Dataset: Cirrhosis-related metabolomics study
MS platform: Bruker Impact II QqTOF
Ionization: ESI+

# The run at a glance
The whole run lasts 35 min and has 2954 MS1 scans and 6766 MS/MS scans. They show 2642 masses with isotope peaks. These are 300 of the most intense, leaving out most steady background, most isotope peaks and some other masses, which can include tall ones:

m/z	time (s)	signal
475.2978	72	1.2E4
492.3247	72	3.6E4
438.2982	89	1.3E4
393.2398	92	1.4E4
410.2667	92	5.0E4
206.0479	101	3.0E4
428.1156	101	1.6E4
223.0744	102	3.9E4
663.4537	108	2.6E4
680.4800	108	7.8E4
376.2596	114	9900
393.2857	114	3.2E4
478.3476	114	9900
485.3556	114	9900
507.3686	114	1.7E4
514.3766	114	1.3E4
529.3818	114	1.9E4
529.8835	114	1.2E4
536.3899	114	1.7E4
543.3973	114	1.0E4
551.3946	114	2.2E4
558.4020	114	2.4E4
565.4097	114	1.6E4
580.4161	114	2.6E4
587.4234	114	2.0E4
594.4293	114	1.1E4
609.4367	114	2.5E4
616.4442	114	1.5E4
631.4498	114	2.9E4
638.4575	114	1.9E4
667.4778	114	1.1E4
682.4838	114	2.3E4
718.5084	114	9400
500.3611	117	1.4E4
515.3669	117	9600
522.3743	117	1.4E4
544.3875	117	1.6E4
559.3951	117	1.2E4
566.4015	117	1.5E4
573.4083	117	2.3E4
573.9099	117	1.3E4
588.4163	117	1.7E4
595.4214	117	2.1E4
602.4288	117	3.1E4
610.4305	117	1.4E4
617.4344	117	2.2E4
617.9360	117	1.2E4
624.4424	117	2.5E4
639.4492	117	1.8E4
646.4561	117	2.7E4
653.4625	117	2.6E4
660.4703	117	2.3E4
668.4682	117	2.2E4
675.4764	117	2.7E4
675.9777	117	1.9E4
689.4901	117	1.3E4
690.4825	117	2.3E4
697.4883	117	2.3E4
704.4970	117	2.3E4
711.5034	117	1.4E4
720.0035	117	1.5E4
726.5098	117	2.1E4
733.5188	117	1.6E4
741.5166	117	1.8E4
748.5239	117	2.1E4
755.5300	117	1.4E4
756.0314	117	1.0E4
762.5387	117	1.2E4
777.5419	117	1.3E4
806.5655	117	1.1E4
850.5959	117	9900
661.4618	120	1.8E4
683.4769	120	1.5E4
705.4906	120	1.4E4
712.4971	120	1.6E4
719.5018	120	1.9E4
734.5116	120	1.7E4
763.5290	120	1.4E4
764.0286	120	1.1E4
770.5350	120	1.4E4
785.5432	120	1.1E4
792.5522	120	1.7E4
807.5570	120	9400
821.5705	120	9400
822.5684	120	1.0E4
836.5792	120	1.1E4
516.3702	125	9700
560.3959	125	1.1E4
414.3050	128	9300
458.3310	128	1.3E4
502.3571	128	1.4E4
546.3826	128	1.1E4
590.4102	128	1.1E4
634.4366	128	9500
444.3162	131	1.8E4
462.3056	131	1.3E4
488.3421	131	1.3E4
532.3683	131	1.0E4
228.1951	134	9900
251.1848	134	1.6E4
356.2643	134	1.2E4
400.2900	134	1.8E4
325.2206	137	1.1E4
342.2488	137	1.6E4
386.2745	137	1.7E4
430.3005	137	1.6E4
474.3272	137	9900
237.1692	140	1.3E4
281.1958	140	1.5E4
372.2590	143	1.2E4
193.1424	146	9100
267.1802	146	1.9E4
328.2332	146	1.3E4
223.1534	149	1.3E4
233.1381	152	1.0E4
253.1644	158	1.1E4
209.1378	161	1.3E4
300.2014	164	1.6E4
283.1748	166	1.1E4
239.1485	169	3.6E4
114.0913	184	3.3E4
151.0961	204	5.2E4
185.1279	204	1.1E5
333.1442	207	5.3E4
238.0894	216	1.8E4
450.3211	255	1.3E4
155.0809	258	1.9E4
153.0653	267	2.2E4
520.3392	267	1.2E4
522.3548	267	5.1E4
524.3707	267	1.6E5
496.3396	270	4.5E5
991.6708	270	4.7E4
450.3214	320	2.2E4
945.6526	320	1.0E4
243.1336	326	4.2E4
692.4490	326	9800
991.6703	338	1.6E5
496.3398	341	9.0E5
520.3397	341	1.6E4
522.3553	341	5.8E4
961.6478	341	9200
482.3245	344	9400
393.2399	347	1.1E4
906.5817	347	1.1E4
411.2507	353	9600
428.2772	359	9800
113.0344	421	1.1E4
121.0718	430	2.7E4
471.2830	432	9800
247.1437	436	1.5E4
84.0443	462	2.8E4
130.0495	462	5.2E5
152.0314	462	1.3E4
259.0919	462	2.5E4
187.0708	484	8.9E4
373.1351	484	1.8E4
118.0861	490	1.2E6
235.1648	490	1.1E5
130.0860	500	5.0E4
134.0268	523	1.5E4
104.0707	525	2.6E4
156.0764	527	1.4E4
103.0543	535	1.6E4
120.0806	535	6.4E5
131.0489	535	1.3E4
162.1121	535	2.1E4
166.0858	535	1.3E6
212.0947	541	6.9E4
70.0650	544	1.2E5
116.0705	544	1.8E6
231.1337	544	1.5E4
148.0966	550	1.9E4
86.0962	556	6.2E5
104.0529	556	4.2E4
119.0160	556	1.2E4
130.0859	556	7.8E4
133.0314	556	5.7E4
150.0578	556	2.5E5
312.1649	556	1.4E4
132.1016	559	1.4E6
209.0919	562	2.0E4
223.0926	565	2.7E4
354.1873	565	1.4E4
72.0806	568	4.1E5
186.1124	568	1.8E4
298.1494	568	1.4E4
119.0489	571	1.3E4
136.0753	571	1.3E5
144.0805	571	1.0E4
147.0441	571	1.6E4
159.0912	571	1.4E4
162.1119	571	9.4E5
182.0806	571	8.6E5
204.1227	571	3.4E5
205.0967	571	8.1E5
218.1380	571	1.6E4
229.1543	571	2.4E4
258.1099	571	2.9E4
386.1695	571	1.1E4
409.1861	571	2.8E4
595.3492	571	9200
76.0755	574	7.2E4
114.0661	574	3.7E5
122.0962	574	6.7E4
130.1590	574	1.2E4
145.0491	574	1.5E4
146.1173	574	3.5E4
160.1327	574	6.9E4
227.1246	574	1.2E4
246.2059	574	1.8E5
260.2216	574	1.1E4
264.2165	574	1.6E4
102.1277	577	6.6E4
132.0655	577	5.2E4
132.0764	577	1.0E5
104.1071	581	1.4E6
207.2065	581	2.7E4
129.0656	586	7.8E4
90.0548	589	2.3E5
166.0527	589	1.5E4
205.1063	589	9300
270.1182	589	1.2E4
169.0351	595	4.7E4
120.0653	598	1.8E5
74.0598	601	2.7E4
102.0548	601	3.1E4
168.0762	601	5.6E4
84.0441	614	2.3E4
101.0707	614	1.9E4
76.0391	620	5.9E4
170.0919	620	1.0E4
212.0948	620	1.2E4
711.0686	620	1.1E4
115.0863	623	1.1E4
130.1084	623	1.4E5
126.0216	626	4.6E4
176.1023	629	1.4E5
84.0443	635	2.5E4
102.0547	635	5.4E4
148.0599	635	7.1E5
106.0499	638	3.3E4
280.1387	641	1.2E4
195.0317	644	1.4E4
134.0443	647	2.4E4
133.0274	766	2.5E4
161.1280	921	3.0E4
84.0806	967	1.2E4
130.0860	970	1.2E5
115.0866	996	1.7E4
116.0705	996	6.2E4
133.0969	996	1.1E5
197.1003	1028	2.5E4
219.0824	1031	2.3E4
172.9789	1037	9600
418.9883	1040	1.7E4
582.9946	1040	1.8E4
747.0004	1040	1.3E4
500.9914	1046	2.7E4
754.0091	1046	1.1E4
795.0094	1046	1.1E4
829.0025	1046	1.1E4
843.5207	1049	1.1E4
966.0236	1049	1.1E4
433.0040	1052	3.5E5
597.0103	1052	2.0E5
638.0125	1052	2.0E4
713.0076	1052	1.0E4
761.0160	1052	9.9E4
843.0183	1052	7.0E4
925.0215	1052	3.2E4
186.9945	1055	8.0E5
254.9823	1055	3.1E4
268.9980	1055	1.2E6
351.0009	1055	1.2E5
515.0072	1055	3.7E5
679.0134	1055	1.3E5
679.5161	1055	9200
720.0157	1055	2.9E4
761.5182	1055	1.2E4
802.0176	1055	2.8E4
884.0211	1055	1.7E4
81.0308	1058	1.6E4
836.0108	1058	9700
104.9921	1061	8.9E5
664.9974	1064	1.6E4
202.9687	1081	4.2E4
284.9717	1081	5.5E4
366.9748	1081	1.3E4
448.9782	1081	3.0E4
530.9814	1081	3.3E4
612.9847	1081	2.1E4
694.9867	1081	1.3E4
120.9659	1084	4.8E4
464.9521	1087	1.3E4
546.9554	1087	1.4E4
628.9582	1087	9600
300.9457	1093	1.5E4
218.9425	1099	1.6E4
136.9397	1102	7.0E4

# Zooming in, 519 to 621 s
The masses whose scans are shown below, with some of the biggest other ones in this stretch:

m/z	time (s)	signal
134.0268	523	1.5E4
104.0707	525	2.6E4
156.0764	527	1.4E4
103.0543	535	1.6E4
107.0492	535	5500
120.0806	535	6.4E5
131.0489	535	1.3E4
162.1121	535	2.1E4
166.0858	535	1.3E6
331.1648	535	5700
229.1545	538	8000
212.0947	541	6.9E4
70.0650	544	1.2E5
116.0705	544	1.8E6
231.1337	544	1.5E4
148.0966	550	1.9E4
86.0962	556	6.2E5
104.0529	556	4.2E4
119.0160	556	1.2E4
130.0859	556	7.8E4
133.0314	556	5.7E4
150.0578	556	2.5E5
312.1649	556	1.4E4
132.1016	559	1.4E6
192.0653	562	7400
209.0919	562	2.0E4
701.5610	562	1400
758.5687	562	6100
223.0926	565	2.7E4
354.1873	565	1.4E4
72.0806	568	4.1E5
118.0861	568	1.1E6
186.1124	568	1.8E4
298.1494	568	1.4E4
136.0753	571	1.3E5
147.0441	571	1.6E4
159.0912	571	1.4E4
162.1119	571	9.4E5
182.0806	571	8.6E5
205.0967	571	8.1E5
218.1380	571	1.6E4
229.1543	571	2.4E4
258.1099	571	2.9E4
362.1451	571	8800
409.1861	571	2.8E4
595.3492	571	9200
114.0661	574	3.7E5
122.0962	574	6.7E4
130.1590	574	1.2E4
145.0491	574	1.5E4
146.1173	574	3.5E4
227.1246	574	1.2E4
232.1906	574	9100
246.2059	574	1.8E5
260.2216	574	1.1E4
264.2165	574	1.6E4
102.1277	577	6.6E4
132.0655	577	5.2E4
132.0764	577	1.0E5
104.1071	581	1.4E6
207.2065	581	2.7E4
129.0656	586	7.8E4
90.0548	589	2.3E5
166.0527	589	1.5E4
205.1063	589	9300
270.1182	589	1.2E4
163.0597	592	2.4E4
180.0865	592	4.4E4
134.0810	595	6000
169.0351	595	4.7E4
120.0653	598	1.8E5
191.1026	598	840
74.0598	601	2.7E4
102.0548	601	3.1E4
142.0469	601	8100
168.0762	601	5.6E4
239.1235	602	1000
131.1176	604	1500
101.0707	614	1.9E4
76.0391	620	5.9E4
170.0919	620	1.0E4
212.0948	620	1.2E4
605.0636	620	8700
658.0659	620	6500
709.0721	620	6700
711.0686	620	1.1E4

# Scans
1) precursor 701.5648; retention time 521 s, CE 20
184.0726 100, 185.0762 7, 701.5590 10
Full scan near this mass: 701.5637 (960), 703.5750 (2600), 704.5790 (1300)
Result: Ion C39H78N2O6P+, likely [M+H]+ of C39H77N2O6P; structure open. Class: Sphingolipids. This scan alone may not settle the call.
Peak formulas, by exact mass: 184.0726 C5H15NO4P+; 701.5590 C39H78N2O6P+ precursor

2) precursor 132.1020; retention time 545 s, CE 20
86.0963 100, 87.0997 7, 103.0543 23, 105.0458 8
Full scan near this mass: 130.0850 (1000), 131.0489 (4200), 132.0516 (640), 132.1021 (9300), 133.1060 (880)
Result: Tentatively Leucine, CC(C)CC(N)C(=O)O or a related isomer (C6H13NO2, [M+H]+).
Peak formulas, by exact mass: 86.0963 C5H12N+ (loss of CH2O2)

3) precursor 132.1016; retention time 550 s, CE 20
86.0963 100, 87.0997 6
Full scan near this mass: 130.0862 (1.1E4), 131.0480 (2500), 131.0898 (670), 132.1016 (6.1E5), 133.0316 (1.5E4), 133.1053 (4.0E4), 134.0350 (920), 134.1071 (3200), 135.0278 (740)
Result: Tentatively Leucine, CC(C)CC(N)C(=O)O or a related isomer (C6H13NO2, [M+H]+).
Peak formulas, by exact mass: 86.0963 C5H12N+ (loss of CH2O2)

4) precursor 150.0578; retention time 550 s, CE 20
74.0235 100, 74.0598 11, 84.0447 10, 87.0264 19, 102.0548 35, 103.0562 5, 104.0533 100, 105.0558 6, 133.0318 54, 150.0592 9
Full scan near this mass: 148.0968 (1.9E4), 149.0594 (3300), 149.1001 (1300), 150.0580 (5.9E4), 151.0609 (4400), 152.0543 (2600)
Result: Likely Methionine, CSCCC(N)C(=O)O (C5H11NO2S, [M+H]+).
Peak formulas, by exact mass: 74.0235 C2H4NO2+ (loss of C3H8S); 74.0598 C3H8NO+ (loss of C2H4OS); 84.0447 C4H6NO+; 87.0264 C4H7S+ (loss of CH5NO2); 102.0548 C4H8NO2+ (loss of CH4S); 104.0533 C4H10NS+ (loss of CH2O2); 133.0318 C5H9O2S+ (loss of NH3); 150.0592 C5H12NO2S+ precursor
Possible structures for C5H11NO2S [M+H]+ (probability): Methionine, CSCCC(N)C(=O)O 0.85; none of these 0.15

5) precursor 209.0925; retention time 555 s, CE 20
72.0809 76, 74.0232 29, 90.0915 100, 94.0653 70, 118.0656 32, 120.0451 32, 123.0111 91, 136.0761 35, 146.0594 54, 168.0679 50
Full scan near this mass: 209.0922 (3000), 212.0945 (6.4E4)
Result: The ion is C10H13N2O3+.
Peak formulas, by exact mass: 72.0809 C4H10N+ (loss of C6H3NO3); 74.0232 C2H4NO2+ (loss of C8H9NO); 94.0653 C6H8N+ (loss of C4H5NO3); 118.0656 C8H8N+ (loss of C2H5NO3); 120.0451 C7H6NO+ (loss of C3H7NO2); 136.0761 C8H10NO+ (loss of C2H3NO2); 146.0594 C9H8NO+ (loss of CH5NO2)

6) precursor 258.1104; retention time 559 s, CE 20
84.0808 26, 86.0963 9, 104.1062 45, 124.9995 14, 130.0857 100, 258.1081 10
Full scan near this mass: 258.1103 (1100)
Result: The ion is C8H21NO6P+. This scan alone may not settle the call.
Peak formulas, by exact mass: 84.0808 C5H10N+; 86.0963 C5H12N+ (loss of C3H9O6P); 104.1062 C5H14NO+ (loss of C3H7O5P); 124.9995 C2H6O4P+ (loss of C6H15NO2); 130.0857 C6H12NO2+; 258.1081 C8H21NO6P+ precursor

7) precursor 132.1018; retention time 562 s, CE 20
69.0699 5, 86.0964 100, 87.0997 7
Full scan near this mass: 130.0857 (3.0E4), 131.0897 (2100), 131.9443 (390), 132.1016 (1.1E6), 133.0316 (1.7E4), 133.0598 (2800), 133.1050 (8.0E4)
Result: Ion C6H14NO2+, likely [M+H]+ of C6H13NO2; structure open.
Peak formulas, by exact mass: 69.0699 C5H9+ (loss of CH5NO2); 86.0964 C5H12N+ (loss of CH2O2)
Possible structures for C6H13NO2 [M+H]+ (probability): Isoleucine, CCC(C)C(N)C(=O)O 0.18; Leucine, CC(C)CC(N)C(=O)O 0.08; Norleucine, CCCCC(N)C(=O)O 0.05; none of these 0.69

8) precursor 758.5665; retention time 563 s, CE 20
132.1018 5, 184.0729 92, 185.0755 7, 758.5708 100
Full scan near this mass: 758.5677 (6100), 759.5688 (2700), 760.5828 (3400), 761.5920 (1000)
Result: Ion C42H81NO8P+, likely [M+H]+ of C42H80NO8P; structure open.
Peak formulas, by exact mass: 132.1018 C6H14NO2+; 184.0729 C5H15NO4P+; 758.5708 C42H81NO8P+ precursor

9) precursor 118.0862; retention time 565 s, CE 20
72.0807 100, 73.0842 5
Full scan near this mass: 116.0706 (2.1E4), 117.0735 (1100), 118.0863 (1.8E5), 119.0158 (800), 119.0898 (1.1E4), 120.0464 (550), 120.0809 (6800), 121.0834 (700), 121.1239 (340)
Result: The ion is C5H12NO2+. This scan alone may not settle the call.
Peak formulas, by exact mass: 72.0807 C4H10N+ (loss of CH2O2)

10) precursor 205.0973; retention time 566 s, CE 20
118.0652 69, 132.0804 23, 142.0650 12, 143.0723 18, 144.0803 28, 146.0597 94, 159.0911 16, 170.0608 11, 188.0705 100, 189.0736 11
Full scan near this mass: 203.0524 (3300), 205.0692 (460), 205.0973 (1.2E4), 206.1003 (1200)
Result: Likely Tryptophan, NC(Cc1c[nH]c2ccccc12)C(=O)O (C11H12N2O2, [M+H]+). Class: Indoles and derivatives. This scan alone may not settle the call.
Peak formulas, by exact mass: 118.0652 C8H8N+ (piece *c1c[nH]c2ccccc12); 132.0804 C9H10N+ (piece *Cc1c[nH]c2ccccc12); 142.0650 C10H8N+ (loss of CH5NO2); 144.0803 C10H10N+ (loss of CH3NO2); 146.0597 C9H8NO+ (loss of C2H5NO); 159.0911 C10H11N2+ tryptophan immonium; 170.0608 C11H8NO+ (loss of H2O + NH3); 188.0705 C11H10NO2+ (loss of NH3)
Possible structures for C11H12N2O2 [M+H]+ (probability): Tryptophan, NC(Cc1c[nH]c2ccccc12)C(=O)O 0.79; none of these 0.21

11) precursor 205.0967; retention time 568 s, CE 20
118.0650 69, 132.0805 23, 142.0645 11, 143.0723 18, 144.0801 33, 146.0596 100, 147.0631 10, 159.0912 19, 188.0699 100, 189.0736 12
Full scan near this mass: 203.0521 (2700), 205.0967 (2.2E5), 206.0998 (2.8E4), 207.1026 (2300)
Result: Likely Tryptophan, NC(Cc1c[nH]c2ccccc12)C(=O)O (C11H12N2O2, [M+H]+).
Peak formulas, by exact mass: 118.0650 C8H8N+ (piece *c1c[nH]c2ccccc12); 132.0805 C9H10N+ (piece *Cc1c[nH]c2ccccc12); 142.0645 C10H8N+ (loss of CH5NO2); 144.0801 C10H10N+ (loss of CH3NO2); 146.0596 C9H8NO+ (loss of C2H5NO); 159.0912 C10H11N2+ tryptophan immonium; 188.0699 C11H10NO2+ (loss of NH3)
Possible structures for C11H12N2O2 [M+H]+ (probability): Tryptophan, NC(Cc1c[nH]c2ccccc12)C(=O)O 0.82; none of these 0.18

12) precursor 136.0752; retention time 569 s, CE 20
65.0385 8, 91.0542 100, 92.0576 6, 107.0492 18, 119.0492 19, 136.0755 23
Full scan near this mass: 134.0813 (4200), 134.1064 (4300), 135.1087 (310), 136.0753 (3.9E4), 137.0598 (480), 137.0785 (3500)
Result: The ion is C8H10NO+. Possibly formed in the source.
Peak formulas, by exact mass: 65.0385 C5H5+ (loss of C3H5NO); 91.0542 C7H7+ (loss of CH3NO); 107.0492 C7H7O+ (loss of CH3N); 119.0492 C8H7O+ (loss of NH3); 136.0755 C8H10NO+ precursor

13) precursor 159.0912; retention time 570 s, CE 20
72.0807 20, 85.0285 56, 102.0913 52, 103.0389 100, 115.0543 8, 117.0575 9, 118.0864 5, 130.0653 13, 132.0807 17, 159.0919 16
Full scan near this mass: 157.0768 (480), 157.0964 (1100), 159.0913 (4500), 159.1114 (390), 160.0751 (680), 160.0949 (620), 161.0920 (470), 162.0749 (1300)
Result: Comes out with scan 10, whose fragments include this mass, so it may be a piece broken off in the ion source. Without that clue: Ion formula probably C10H11N2+. This spectrum alone may not be enough to confirm it. Some main peaks are unassigned, so the spectrum may be mixed.

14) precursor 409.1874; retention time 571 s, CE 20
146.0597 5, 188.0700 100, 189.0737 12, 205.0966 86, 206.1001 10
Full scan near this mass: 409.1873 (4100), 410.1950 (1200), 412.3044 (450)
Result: Appears at about the same time as scan 10, and together they fit one molecule, C11H12N2O2, as [M+H]+ there and [2M+H]+ here. The ion is then C22H25N4O4+.
Peak formulas, by exact mass: 146.0597 C9H8NO+; 188.0700 C11H10NO2+; 205.0966 C11H13N2O2+

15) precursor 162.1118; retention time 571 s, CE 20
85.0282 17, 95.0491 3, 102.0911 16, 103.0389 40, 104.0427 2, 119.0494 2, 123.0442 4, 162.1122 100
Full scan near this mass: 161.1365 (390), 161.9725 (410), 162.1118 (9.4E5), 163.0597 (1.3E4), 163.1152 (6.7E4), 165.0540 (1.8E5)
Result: The ion is C7H16NO3+.
Peak formulas, by exact mass: 85.0282 C4H5O2+; 95.0491 C6H7O+; 102.0911 C5H12NO+ (loss of C2H4O2); 103.0389 C4H7O3+ (loss of C3H9N); 162.1122 C7H16NO3+ precursor

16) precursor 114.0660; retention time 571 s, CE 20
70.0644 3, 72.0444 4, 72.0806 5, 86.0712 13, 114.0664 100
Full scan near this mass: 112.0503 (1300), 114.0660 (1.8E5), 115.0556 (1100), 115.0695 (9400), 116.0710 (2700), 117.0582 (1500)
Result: [M+H]+ of C4H7N3O; best candidate, uncertain: Creatinine, CN1CC(=O)NC1=N.
Peak formulas, by exact mass: 72.0444 C3H6NO+ (loss of CH2N2); 86.0712 C3H8N3+ (loss of CO); 114.0664 C4H8N3O+ precursor
Possible structures for C4H7N3O [M+H]+ (probability): Creatinine, CN1CC(=O)NC1=N 0.57; none of these 0.43

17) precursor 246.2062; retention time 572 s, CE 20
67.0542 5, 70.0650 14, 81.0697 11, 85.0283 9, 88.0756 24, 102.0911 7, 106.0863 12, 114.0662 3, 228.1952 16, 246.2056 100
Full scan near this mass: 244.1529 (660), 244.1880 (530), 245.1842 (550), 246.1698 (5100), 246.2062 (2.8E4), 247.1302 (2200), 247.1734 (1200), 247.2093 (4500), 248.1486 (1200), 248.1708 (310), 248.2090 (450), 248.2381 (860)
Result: Ion C13H28NO3+, likely [M+H]+ of C13H27NO3; structure open.
Peak formulas, by exact mass: 67.0542 C5H7+; 70.0650 C4H8N+ (loss of C9H20O3); 81.0697 C6H9+; 85.0283 C4H5O2+; 88.0756 C4H10NO+ (loss of C9H18O2); 102.0911 C5H12NO+ (loss of C8H16O2); 106.0863 C4H12NO2+ (loss of C9H16O); 228.1952 C13H26NO2+ (loss of H2O); 246.2056 C13H28NO3+ precursor

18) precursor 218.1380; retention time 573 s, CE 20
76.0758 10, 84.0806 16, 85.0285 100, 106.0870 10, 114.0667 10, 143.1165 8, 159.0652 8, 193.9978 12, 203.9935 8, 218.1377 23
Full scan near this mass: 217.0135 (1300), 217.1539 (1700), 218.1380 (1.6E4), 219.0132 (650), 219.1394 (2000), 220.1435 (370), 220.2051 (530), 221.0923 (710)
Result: The ion is C10H20NO4+.
Peak formulas, by exact mass: 76.0758 C3H10NO+ (loss of C7H10O3); 84.0806 C5H10N+ (loss of C5H10O4); 85.0285 C4H5O2+ (loss of C6H15NO2); 106.0870 C4H12NO2+ (loss of C6H8O2); 159.0652 C7H11O4+ (loss of C3H9N); 218.1377 C10H20NO4+ precursor

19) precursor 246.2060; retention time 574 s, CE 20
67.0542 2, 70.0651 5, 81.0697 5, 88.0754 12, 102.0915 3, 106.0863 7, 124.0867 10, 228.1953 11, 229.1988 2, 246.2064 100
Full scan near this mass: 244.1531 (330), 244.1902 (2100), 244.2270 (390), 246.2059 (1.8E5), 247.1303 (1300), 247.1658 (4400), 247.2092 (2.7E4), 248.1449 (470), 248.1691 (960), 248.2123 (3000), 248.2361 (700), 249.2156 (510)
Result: Ion formula probably C13H28NO3+.
Peak formulas, by exact mass: 67.0542 C5H7+; 70.0651 C4H8N+ (loss of C9H20O3); 81.0697 C6H9+; 88.0754 C4H10NO+ (loss of C9H18O2); 102.0915 C5H12NO+ (loss of C8H16O2); 106.0863 C4H12NO2+ (loss of C9H16O); 228.1953 C13H26NO2+ (loss of H2O); 246.2064 C13H28NO3+ precursor

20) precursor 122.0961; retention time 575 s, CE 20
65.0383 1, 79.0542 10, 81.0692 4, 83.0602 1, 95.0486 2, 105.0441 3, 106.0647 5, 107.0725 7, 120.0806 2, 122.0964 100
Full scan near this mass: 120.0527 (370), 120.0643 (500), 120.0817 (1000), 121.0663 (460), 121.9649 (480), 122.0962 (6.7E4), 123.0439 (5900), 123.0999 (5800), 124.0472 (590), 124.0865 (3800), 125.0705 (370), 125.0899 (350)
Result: The ion is C8H12N+.
Peak formulas, by exact mass: 65.0383 C5H5+ (loss of C3H7N); 79.0542 C6H7+ (loss of C2H5N); 81.0692 C6H9+ (loss of C2H3N); 106.0647 C7H8N+ (loss of CH4); 122.0964 C8H12N+ precursor

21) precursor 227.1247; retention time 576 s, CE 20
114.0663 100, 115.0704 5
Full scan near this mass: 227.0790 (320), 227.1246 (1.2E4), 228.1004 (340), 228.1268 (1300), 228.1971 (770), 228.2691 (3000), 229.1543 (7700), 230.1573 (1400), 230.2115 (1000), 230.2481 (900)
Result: Comes out with scan 16, and together they fit one molecule, C4H7N3O, as [M+H]+ there and [2M+H]+ here. So this ion is probably C8H15N6O2+.
Peak formulas, by exact mass: 114.0663 C4H8N3O+ (loss of C4H7N3O)

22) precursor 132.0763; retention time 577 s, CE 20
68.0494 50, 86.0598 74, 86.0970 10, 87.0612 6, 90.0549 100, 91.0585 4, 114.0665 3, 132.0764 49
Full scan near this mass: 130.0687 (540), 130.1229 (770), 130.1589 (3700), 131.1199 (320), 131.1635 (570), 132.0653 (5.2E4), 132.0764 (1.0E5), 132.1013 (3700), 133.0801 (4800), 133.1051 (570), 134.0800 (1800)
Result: Likely Creatine, CN(CC(=O)O)C(=N)N (C4H9N3O2, [M+H]+).

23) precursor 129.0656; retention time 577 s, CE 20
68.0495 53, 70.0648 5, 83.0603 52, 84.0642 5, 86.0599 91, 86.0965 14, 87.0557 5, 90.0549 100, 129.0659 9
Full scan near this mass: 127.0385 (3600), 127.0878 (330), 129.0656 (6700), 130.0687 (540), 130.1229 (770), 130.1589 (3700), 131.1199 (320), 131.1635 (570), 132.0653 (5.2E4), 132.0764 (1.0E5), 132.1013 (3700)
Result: Ion C5H9N2O2+, likely [M+H]+ of C5H8N2O2; structure open.
Peak formulas, by exact mass: 68.0495 C4H6N+ (loss of CH3NO2); 70.0648 C4H8N+ (loss of CHNO2); 83.0603 C4H7N2+ (loss of CH2O2); 86.0599 C4H8NO+ (loss of HNCO); 87.0557 C3H7N2O+ (loss of C2H2O); 90.0549 C3H8NO2+ (loss of C2HN); 129.0659 C5H9N2O2+ precursor
Possible structures for C5H8N2O2 [M+H]+ (probability): 2-Amino-4-cyanobutanoic acid, N#CCCC(N)C(=O)O 0.07; 3-methyl-4,5-dihydro-1H-pyrazole-5-carboxylic acid, CC1=NNC(C(=O)O)C1 0.04; 1,4,5,6-tetrahydropyridazine-6-carboxylic acid, O=C(O)C1CCC=NN1 0.04; none of these 0.85

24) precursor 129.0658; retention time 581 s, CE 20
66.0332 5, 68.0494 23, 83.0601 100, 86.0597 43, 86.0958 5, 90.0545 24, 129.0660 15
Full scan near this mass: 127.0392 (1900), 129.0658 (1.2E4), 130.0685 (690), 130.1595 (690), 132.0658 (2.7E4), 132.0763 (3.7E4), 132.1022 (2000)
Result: Ion C5H9N2O2+, likely [M+H]+ of C5H8N2O2; structure open.
Peak formulas, by exact mass: 66.0332 C4H4N+ (loss of CH5NO2); 68.0494 C4H6N+ (loss of CH3NO2); 83.0601 C4H7N2+ (loss of CH2O2); 86.0597 C4H8NO+ (loss of HNCO); 90.0545 C3H8NO2+ (loss of C2HN); 129.0660 C5H9N2O2+ precursor
Possible structures for C5H8N2O2 [M+H]+ (probability): 2-Amino-4-cyanobutanoic acid, N#CCCC(N)C(=O)O 0.07; 3-methyl-4,5-dihydro-1H-pyrazole-5-carboxylic acid, CC1=NNC(C(=O)O)C1 0.04; 1,4,5,6-tetrahydropyridazine-6-carboxylic acid, O=C(O)C1CCC=NN1 0.04; none of these 0.85

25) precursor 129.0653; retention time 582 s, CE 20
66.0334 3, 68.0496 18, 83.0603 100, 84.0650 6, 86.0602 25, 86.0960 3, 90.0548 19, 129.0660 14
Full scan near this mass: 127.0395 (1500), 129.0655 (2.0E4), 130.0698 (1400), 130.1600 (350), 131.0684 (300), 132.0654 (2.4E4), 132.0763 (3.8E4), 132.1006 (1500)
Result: Ion C5H9N2O2+, likely [M+H]+ of C5H8N2O2; structure open.
Peak formulas, by exact mass: 68.0496 C4H6N+ (loss of CH3NO2); 83.0603 C4H7N2+ (loss of CH2O2); 86.0602 C4H8NO+ (loss of HNCO); 90.0548 C3H8NO2+ (loss of C2HN); 129.0660 C5H9N2O2+ precursor
Possible structures for C5H8N2O2 [M+H]+ (probability): 2-Amino-4-cyanobutanoic acid, N#CCCC(N)C(=O)O 0.07; 3-methyl-4,5-dihydro-1H-pyrazole-5-carboxylic acid, CC1=NNC(C(=O)O)C1 0.04; 1,4,5,6-tetrahydropyridazine-6-carboxylic acid, O=C(O)C1CCC=NN1 0.04; none of these 0.85

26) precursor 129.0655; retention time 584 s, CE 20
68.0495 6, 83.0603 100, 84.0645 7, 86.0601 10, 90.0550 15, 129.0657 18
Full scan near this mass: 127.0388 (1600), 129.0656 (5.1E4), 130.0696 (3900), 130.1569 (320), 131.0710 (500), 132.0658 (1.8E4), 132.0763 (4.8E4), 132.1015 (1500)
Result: Ion C5H9N2O2+, likely [M+H]+ of C5H8N2O2; structure open.
Peak formulas, by exact mass: 68.0495 C4H6N+ (loss of CH3NO2); 83.0603 C4H7N2+ (loss of CH2O2); 86.0601 C4H8NO+ (loss of HNCO); 90.0550 C3H8NO2+ (loss of C2HN); 129.0657 C5H9N2O2+ precursor
Possible structures for C5H8N2O2 [M+H]+ (probability): 2-Amino-4-cyanobutanoic acid, N#CCCC(N)C(=O)O 0.21; 1,4,5,6-tetrahydropyridazine-6-carboxylic acid, O=C(O)C1CCC=NN1 0.07; 3-methyl-4,5-dihydro-1H-pyrazole-5-carboxylic acid, CC1=NNC(C(=O)O)C1 0.05; none of these 0.67

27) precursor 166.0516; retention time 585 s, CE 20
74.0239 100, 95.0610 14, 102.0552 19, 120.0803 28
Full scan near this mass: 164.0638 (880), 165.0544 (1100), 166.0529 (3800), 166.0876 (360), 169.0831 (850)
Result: Likely Methionine sulfoxide, C[S+]([O-])CCC(N)C(=O)O (C5H11NO3S, [M+H]+). This scan alone may not settle the call.
Peak formulas, by exact mass: 74.0239 C2H4NO2+ (loss of C3H8OS); 102.0552 C4H8NO2+ (piece *CCC(N)C(=O)O)
Possible structures for C5H11NO3S [M+H]+ (probability): Methionine sulfoxide, C[S+]([O-])CCC(N)C(=O)O 0.75; none of these 0.25

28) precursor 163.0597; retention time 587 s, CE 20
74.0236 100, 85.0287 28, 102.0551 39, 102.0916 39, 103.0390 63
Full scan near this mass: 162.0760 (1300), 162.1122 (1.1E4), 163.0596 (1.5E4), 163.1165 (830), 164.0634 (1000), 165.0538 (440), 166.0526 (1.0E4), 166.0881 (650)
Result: The ion is C6H11O5+. Another ion of the same compound would help confirm this.

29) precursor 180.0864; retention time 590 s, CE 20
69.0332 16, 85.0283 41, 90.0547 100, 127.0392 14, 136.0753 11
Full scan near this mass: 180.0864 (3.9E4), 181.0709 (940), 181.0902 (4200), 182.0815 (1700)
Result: Tentatively Glucosamine, NC1C(O)OC(CO)C(O)C1O or a related isomer (C6H13NO5, [M+H]+).
Peak formulas, by exact mass: 69.0332 C4H5O+; 85.0283 C4H5O2+; 90.0547 C3H8NO2+ (loss of C3H6O3); 127.0392 C6H7O3+ (loss of 2 H2O + NH3)
Possible structures for C6H13NO5 [M+H]+ (probability): Glucosamine, NC1C(O)OC(CO)C(O)C1O 0.21; 2-amino-6-(hydroxymethyl)oxane-3,4,5-triol, NC1OC(CO)C(O)C(O)C1O 0.10; 2-amino-2,5-bis(hydroxymethyl)oxolane-3,4-diol, NC1(CO)OC(CO)C(O)C1O 0.07; 3-amino-3-deoxy-glucopyranose, NC1C(O)C(O)OC(CO)C1O 0.06; 4-deoxy-4-amino-beta-glucose, NC1C(CO)OC(O)C(O)C1O 0.05; none of these 0.51

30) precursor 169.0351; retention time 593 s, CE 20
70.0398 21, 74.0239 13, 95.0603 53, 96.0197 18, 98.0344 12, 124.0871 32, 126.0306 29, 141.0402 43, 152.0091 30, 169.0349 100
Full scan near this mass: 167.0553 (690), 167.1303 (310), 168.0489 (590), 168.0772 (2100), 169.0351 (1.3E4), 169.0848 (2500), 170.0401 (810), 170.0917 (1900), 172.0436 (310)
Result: The ion is C5H5N4O3+. Class: Imidazopyrimidines.
Peak formulas, by exact mass: 74.0239 C2H4NO2+ (loss of C3HN3O); 96.0197 C3H2N3O+ (loss of C2H3NO2); 98.0344 C3H4N3O+ (loss of C2HNO2); 126.0306 C4H4N3O2+ (loss of HNCO); 141.0402 C4H5N4O2+ (loss of CO); 169.0349 C5H5N4O3+ precursor

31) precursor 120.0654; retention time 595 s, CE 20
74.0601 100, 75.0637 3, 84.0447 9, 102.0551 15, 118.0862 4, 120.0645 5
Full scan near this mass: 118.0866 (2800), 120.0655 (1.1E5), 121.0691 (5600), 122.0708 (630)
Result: [M+H]+ of C4H9NO3; best candidate, uncertain: threonine, CC(O)C(N)C(=O)O.
Peak formulas, by exact mass: 74.0601 C3H8NO+ (loss of CH2O2); 84.0447 C4H6NO+ (loss of 2 H2O); 102.0551 C4H8NO2+ (loss of H2O); 120.0645 C4H10NO3+ precursor
Possible structures for C4H9NO3 [M+H]+ (probability): threonine, CC(O)C(N)C(=O)O 0.64; none of these 0.36

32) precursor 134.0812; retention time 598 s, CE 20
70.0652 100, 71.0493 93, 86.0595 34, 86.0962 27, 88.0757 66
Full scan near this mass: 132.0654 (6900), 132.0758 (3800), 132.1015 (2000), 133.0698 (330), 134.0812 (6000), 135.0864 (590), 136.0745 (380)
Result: Likely NC(CCCO)C(=O)O (C5H11NO3, [M+H]+).
Peak formulas, by exact mass: 70.0652 C4H8N+ (loss of CH2O2 + H2O); 71.0493 C4H7O+ (loss of CH5NO2); 86.0595 C4H8NO+ (loss of CH4O2); 88.0757 C4H10NO+ (loss of CH2O2)
Possible structures for C5H11NO3 [M+H]+ (probability): NC(CCCO)C(=O)O 0.73; none of these 0.27

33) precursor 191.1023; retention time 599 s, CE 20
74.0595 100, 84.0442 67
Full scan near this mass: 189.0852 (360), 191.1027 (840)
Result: Ion C7H15N2O4+, likely [M+H]+ of C7H14N2O4; structure open. This scan alone may not settle the call.
Peak formulas, by exact mass: 74.0595 C3H8NO+ (loss of C4H7NO3); 84.0442 C4H6NO+ (loss of C3H9NO3)
Possible structures for C7H14N2O4 [M+H]+ (probability): n5-(2-hydroxyethyl)-l-glutamine, NC(CCC(=O)NCCO)C(=O)O 0.37; none of these 0.63

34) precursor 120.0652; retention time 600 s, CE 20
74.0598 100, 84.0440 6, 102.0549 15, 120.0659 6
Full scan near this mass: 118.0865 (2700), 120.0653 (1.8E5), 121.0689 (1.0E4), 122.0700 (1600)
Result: The ion is C4H10NO3+. Possibly formed in the source.
Peak formulas, by exact mass: 74.0598 C3H8NO+ (loss of CH2O2); 84.0440 C4H6NO+ (loss of 2 H2O); 102.0549 C4H8NO2+ (loss of H2O); 120.0659 C4H10NO3+ precursor

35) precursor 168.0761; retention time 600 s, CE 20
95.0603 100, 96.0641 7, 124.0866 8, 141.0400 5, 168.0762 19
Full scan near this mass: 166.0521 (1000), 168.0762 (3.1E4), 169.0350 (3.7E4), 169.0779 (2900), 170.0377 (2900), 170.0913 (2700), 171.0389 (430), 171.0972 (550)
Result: Likely Spinacine, O=C(O)C1Cc2[nH]cnc2CN1 (C7H9N3O2, [M+H]+). Class: Carboxylic acids and derivatives.
Peak formulas, by exact mass: 95.0603 C5H7N2+ (loss of C2H3NO2); 124.0866 C6H10N3+ (loss of CO2); 168.0762 C7H10N3O2+ precursor
Possible structures for C7H9N3O2 [M+H]+ (probability): Spinacine, O=C(O)C1Cc2[nH]cnc2CN1 0.85; none of these 0.15

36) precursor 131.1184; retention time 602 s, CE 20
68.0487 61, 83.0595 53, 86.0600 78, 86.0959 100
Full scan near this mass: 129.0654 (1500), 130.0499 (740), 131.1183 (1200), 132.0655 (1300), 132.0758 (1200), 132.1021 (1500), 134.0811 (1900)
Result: Ion C6H15N2O+, likely [M+H]+ of C6H14N2O; structure open.
Peak formulas, by exact mass: 68.0487 C4H6N+; 83.0595 C4H7N2+; 86.0600 C4H8NO+ (loss of C2H7N); 86.0959 C5H12N+ (loss of CH3NO)

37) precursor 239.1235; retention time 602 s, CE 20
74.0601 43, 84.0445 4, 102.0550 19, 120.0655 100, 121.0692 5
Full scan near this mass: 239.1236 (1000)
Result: The ion is C8H19N2O6+.
Peak formulas, by exact mass: 74.0601 C3H8NO+ (loss of C5H11NO5); 102.0550 C4H8NO2+ (loss of C4H11NO4); 120.0655 C4H10NO3+ (loss of C4H9NO3)

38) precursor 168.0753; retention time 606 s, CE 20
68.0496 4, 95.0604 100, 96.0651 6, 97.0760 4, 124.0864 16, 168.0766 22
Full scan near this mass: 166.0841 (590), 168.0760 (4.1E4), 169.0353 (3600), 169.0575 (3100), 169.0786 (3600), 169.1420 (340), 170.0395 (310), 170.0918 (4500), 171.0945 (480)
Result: Likely Spinacine, O=C(O)C1Cc2[nH]cnc2CN1 (C7H9N3O2, [M+H]+).
Peak formulas, by exact mass: 68.0496 C4H6N+ (loss of C3H4N2O2); 95.0604 C5H7N2+ (loss of C2H3NO2); 97.0760 C5H9N2+ (loss of C2HNO2); 124.0864 C6H10N3+ (loss of CO2); 168.0766 C7H10N3O2+ precursor
Possible structures for C7H9N3O2 [M+H]+ (probability): Spinacine, O=C(O)C1Cc2[nH]cnc2CN1 0.85; none of these 0.15

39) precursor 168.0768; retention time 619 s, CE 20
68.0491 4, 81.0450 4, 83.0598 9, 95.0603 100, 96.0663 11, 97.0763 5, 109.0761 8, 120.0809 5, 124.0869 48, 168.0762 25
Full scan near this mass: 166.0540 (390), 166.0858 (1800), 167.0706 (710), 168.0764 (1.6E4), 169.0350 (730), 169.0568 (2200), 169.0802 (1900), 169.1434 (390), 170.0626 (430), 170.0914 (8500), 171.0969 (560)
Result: Likely Spinacine, O=C(O)C1Cc2[nH]cnc2CN1 (C7H9N3O2, [M+H]+).
Peak formulas, by exact mass: 68.0491 C4H6N+ (loss of C3H4N2O2); 81.0450 C4H5N2+ (loss of C3H5NO2); 83.0598 C4H7N2+ (loss of C3H3NO2); 95.0603 C5H7N2+ (loss of C2H3NO2); 97.0763 C5H9N2+ (loss of C2HNO2); 109.0761 C6H9N2+ (loss of CHNO2); 124.0869 C6H10N3+ (loss of CO2); 168.0762 C7H10N3O2+ precursor
Possible structures for C7H9N3O2 [M+H]+ (probability): Spinacine, O=C(O)C1Cc2[nH]cnc2CN1 0.83; none of these 0.17

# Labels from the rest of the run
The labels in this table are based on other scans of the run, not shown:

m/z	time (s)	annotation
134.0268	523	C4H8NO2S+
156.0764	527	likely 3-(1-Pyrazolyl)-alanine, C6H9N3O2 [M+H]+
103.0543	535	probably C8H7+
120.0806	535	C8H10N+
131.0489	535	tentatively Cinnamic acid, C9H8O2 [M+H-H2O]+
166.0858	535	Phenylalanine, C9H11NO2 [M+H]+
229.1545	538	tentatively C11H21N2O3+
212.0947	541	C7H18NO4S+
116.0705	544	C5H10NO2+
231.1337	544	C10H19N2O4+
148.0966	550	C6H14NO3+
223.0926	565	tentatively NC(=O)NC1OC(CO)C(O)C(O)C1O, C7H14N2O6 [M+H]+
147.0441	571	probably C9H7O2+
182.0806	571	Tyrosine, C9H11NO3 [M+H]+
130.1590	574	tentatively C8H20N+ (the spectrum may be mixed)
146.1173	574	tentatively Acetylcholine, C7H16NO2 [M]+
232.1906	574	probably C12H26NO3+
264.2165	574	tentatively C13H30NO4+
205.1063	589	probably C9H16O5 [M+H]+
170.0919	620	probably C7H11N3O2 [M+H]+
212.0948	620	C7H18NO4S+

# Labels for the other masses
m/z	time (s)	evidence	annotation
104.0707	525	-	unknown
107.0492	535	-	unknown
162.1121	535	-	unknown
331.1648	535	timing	probably [2M+H]+ of the molecule that gives 166.0858 (Phenylalanine)
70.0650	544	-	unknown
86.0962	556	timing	probably an in-source fragment of the molecule that gives 132.1016 (tentatively Leucine or an isomer)
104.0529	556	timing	probably an in-source fragment of the molecule that gives 150.0578 (likely Methionine)
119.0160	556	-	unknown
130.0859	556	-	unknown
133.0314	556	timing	probably [M+H-NH3]+ of the molecule that gives 150.0578 (likely Methionine)
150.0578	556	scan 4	likely Methionine, C5H11NO2S [M+H]+
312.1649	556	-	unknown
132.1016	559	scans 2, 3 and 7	tentatively Leucine or an isomer, C6H13NO2 [M+H]+
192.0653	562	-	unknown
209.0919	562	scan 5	C10H13N2O3+
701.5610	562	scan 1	probably C39H77N2O6P [M+H]+
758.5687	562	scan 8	probably C42H80NO8P [M+H]+
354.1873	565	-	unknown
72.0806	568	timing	probably an in-source fragment of the molecule that gives 118.0861 (C5H12NO2+)
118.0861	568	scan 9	probably C5H12NO2+
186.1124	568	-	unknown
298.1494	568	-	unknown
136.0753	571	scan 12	C8H10NO+
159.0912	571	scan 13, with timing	C10H11N2+, probably an in-source fragment of the molecule that gives 205.0967 (likely Tryptophan)
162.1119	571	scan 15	C7H16NO3+
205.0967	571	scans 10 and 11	likely Tryptophan, C11H12N2O2 [M+H]+
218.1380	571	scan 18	C10H20NO4+
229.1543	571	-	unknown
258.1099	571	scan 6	probably C8H21NO6P+
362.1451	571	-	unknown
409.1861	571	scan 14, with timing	probably [2M+H]+ of the molecule that gives 205.0967 (likely Tryptophan)
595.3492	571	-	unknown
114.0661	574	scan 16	tentatively Creatinine, C4H7N3O [M+H]+
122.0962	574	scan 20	C8H12N+
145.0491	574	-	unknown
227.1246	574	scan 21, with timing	probably [2M+H]+ of the molecule that gives 114.0661 (tentatively Creatinine)
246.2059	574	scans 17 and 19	probably C13H27NO3 [M+H]+
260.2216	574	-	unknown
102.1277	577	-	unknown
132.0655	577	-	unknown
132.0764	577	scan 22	likely Creatine, C4H9N3O2 [M+H]+
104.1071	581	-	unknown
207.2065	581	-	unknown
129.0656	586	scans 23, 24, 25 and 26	probably C5H8N2O2 [M+H]+
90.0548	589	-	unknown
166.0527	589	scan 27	likely Methionine sulfoxide, C5H11NO3S [M+H]+
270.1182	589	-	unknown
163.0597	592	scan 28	probably C6H11O5+
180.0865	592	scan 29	tentatively Glucosamine or an isomer, C6H13NO5 [M+H]+
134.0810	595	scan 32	likely NC(CCCO)C(=O)O, C5H11NO3 [M+H]+
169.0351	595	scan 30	C5H5N4O3+
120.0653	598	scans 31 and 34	tentatively threonine, C4H9NO3 [M+H]+
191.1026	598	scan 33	probably C7H14N2O4 [M+H]+
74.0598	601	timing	probably an in-source fragment of the molecule that gives 120.0653 (tentatively threonine)
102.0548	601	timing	probably [M+H-H2O]+ of the molecule that gives 120.0653 (tentatively threonine)
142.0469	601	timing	probably [M+Na]+ of the molecule that gives 120.0653 (tentatively threonine)
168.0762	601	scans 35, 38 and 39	likely Spinacine, C7H9N3O2 [M+H]+
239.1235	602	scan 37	C8H19N2O6+
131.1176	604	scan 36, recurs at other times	probably C6H14N2O [M+H]+ (perhaps background, or a peak's tail)
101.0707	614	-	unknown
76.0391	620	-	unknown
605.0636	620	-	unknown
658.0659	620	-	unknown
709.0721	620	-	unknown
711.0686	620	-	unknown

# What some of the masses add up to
- At 535 s, 2 masses probably come from one molecule, Phenylalanine (C9H11NO2): 166.0858 [M+H]+ and 331.1648 [2M+H]+.
- At 556 s, 3 masses probably come from one molecule, likely Methionine (C5H11NO2S): 150.0578 [M+H]+, 133.0314 [M+H-NH3]+ and 104.0529 fragment.
- At 559 s, 2 masses probably come from one molecule, tentatively Leucine or an isomer (C6H13NO2): 132.1016 [M+H]+ and 86.0962 fragment.
- At 571 s, 3 masses probably come from one molecule, likely Tryptophan (C11H12N2O2): 205.0967 [M+H]+, 409.1861 [2M+H]+ and 159.0912 fragment.
- At 574 s, 2 masses probably come from one molecule, tentatively Creatinine (C4H7N3O): 114.0661 [M+H]+ and 227.1246 [2M+H]+.
- At 598 s, 4 masses probably come from one molecule, tentatively threonine (C4H9NO3): 120.0653 [M+H]+, 142.0469 [M+Na]+, 102.0548 [M+H-H2O]+ and 74.0598 fragment.